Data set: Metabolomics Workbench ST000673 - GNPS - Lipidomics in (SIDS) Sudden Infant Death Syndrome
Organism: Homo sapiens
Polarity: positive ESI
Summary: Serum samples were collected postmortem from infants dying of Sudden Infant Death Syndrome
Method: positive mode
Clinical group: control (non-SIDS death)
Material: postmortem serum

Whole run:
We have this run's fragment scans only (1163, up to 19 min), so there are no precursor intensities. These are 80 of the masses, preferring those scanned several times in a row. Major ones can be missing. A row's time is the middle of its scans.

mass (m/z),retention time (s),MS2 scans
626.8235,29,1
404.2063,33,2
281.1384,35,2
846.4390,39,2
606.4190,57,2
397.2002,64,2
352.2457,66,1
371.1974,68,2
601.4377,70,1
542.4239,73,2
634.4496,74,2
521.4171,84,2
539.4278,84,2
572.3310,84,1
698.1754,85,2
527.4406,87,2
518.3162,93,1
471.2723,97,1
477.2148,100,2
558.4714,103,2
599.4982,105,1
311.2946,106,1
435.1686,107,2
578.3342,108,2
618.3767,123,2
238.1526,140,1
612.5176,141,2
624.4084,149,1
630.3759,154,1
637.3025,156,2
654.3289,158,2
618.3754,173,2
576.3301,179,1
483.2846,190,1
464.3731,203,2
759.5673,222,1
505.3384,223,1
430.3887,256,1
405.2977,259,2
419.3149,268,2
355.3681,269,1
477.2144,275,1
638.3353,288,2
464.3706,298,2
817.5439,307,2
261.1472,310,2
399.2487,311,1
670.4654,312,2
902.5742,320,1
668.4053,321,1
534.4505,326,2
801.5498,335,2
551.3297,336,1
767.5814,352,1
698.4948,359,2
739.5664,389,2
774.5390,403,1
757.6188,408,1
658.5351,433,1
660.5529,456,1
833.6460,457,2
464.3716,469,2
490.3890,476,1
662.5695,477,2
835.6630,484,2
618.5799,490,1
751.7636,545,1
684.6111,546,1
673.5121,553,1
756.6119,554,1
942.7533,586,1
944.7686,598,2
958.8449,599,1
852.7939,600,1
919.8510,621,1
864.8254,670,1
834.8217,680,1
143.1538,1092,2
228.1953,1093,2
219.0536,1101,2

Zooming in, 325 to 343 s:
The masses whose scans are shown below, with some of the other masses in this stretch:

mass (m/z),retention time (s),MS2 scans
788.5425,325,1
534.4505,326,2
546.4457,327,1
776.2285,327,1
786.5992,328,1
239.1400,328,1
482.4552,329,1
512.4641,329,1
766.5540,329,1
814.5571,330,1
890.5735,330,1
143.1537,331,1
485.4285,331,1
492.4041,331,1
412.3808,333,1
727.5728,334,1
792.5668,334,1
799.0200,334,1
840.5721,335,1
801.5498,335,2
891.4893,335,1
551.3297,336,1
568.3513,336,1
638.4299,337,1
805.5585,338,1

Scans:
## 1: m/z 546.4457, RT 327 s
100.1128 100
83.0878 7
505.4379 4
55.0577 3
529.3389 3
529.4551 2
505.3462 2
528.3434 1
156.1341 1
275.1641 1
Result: Small ions: 100.1128 C6H14N+. Candidate ion formulas, none certain: C34H60NO4+ 0.10.

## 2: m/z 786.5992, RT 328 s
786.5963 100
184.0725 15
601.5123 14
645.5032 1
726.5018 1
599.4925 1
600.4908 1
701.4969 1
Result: Level 3: PC 36:2 | C44H84NO8P | [M+H]+. Only the total of carbons and double bonds is known.
Peak assignments: 184.0725 C5H15NO4P+; 786.5963 C44H85NO8P+ (precursor)

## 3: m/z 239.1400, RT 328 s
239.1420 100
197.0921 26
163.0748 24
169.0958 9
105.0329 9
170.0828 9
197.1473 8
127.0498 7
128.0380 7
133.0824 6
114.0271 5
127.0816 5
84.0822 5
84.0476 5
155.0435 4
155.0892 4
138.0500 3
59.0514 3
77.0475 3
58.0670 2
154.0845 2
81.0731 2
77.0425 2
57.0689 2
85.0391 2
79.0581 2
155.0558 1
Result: Small ions: 127.0498 C5H7N2O2+, 85.0391 C3H5N2O+, 57.0689 C4H9+. Candidate ion formulas, none certain: C12H19N2O3+ 0.08.

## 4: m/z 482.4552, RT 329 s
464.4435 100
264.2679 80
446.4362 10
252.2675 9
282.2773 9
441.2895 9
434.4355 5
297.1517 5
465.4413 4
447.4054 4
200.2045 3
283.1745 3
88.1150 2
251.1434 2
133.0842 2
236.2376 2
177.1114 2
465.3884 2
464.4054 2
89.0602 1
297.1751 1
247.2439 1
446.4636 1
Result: ceramide; Cer 18:1;O2/12:0; C30H59NO3; [M+H]+. Double-bond positions are not determined.
Peak assignments: 252.2675 C17H34N+; 264.2679 C18H34N+; 282.2773 C18H36NO+; 434.4355 C29H56NO+ loss of CH4O2; 446.4362 C30H56NO+ loss of 2 H2O; 464.4435 C30H58NO2+ loss of H2O

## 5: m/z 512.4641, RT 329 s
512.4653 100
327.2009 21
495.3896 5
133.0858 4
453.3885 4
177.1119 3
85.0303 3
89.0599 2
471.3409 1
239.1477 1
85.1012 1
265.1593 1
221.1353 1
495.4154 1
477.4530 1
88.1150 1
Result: Ion formula probably C31H62NO4+.

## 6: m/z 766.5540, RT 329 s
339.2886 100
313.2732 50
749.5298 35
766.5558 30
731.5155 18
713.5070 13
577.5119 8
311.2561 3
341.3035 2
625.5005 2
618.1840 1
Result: Likely formula C40H77O10P ([M+NH4]+, ion C40H81NO10P+). (p = 0.90). Likely class: Glycerophospholipids.
Peak assignments: 313.2732 C19H37O3+; 339.2886 C21H39O3+; 713.5070 C40H74O8P+ loss of 2 H2O + NH3; 749.5298 C40H78O10P+ loss of NH3; 766.5558 C40H81NO10P+ (precursor)

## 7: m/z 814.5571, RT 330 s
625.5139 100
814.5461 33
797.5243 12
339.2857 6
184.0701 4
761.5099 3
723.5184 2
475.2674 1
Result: phosphatidylglycerol (or its isomer BMP); PG 38:5; C44H77O10P; [M+NH4]+. Sum composition; the individual chains are not resolved.

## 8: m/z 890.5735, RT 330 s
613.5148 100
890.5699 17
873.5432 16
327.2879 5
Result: Likely formula C46H81O13P ([M+NH4]+, ion C46H85NO13P+). (p = 0.99). Likely class: Glycerophospholipids.
Peak assignments: 327.2879 C20H39O3+; 873.5432 C46H82O13P+ loss of NH3; 890.5699 C46H85NO13P+ (precursor)

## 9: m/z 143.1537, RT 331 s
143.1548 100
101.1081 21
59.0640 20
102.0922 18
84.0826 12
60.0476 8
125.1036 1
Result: Ion formula probably C8H19N2+. Another ion of the same compound would help confirm this.

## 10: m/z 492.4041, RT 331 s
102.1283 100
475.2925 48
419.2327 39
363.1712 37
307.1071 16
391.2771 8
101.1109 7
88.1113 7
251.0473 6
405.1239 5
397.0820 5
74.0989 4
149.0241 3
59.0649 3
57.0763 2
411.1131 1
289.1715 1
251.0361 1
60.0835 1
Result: Small ions: 102.1283 C6H16N+, 88.1113 C5H14N+.

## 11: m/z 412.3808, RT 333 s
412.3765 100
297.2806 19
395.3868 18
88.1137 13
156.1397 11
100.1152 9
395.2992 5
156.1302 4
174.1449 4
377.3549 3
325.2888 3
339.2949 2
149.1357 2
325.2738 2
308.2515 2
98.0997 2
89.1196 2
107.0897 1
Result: Ion formula probably C25H50NO3+. This scan alone may not settle the call.

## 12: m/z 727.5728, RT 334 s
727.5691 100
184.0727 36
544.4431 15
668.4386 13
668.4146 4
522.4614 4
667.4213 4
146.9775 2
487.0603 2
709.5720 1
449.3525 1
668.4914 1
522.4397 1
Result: Likely formula C41H79N2O6P ([M+H]+, ion C41H80N2O6P+). This scan alone may not settle the call. (p = 0.75).
Peak assignments: 184.0727 C5H15NO4P+; 522.4614 C29H65NO4P+; 727.5691 C41H80N2O6P+ (precursor)

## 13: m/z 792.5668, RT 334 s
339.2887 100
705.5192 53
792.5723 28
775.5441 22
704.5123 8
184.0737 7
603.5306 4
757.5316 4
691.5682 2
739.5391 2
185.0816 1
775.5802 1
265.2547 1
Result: Likely formula C42H79O10P ([M+NH4]+, ion C42H83NO10P+). (p = 0.93). Likely class: Glycerophospholipids.
Peak assignments: 184.0737 C5H15NO4P+; 339.2887 C21H39O3+; 757.5316 C42H78O9P+ loss of H2O + NH3; 775.5441 C42H80O10P+ loss of NH3; 792.5723 C42H83NO10P+ (precursor)

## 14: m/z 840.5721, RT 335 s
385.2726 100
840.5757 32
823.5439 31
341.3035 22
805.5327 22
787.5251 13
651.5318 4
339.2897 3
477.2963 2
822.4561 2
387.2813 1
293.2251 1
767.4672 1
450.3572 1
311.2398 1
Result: Ion formula probably C46H83NO10P+.
Peak assignments: 341.3035 C21H41O3+; 787.5251 C46H76O8P+ loss of 2 H2O + NH3; 805.5327 C46H78O9P+ loss of H2O + NH3; 823.5439 C46H80O10P+ loss of NH3; 840.5757 C46H83NO10P+ (precursor)

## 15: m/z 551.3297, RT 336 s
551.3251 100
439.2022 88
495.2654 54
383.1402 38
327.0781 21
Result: Likely formula C34H47O4P ([M+H]+, ion C34H48O4P+). (p = 0.79). Likely class: Organic phosphoric acids and derivatives. This scan alone may not settle the call.
Peak assignments: 327.0781 C18H16O4P+; 383.1402 C22H24O4P+; 439.2022 C26H32O4P+; 495.2654 C30H40O4P+ loss of C4H8; 551.3251 C34H48O4P+ (precursor)
Chance of each structure for C34H47O4P [M+H]+: bis(2,4-ditert-butylphenyl) phenyl phosphate, CC(C)(C)c1ccc(OP(=O)(Oc2ccccc2)Oc2ccc(C(C)(C)C)cc2C(C)(C)C)c(C(C)(C)C)c1 44%; not listed 56%

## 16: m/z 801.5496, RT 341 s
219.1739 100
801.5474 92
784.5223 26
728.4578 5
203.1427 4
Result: Tentatively Irganox 3114, CC(C)(C)c1cc(Cn2c(=O)n(Cc3cc(C(C)(C)C)c(O)c(C(C)(C)C)c3)c(=O)n(Cc3cc(C(C)(C)C)c(O)c(C(C)(C)C)c3)c2=O)cc(C(C)(C)C)c1O (C48H69N3O6, [M+NH4]+). (p = 0.66). Likely class: Benzene and substituted derivatives.
Peak assignments: 219.1739 C15H23O+; 728.4578 C44H62N3O6+ loss of C4H11N; 784.5223 C48H70N3O6+ loss of NH3; 801.5474 C48H73N4O6+ (precursor)
Chance of each structure for C48H69N3O6 [M+NH4]+: Irganox 3114, CC(C)(C)c1cc(Cn2c(=O)n(Cc3cc(C(C)(C)C)c(O)c(C(C)(C)C)c3)c(=O)n(Cc3cc(C(C)(C)C)c(O)c(C(C)(C)C)c3)c2=O)cc(C(C)(C)C)c1O 66%; not listed 34%

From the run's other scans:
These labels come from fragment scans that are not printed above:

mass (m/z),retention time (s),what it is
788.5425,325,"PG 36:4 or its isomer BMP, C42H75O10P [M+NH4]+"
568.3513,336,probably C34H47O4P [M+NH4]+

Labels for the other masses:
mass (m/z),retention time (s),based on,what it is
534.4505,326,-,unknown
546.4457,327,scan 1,unknown
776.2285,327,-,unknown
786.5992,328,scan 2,"PC 36:2, C44H84NO8P [M+H]+"
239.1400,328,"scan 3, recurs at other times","unknown (perhaps background, or a peak's tail)"
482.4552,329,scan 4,"Cer 18:1;O2/12:0, C30H59NO3 [M+H]+"
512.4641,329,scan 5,tentatively C31H62NO4+
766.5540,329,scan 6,probably C40H77O10P [M+NH4]+
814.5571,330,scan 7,"PG 38:5 or its isomer BMP, C44H77O10P [M+NH4]+"
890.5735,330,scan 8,probably C46H81O13P [M+NH4]+
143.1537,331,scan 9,tentatively C8H19N2+
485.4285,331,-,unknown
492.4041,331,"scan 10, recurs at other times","unknown (perhaps background, or a peak's tail)"
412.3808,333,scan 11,tentatively C25H50NO3+
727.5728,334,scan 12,probably C41H79N2O6P [M+H]+
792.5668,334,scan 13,probably C42H79O10P [M+NH4]+
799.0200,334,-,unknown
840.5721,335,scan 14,tentatively C46H83NO10P+
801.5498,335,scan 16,"tentatively Irganox 3114, C48H69N3O6 [M+NH4]+, usually a lab contaminant"
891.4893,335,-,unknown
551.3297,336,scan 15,probably C34H47O4P [M+H]+
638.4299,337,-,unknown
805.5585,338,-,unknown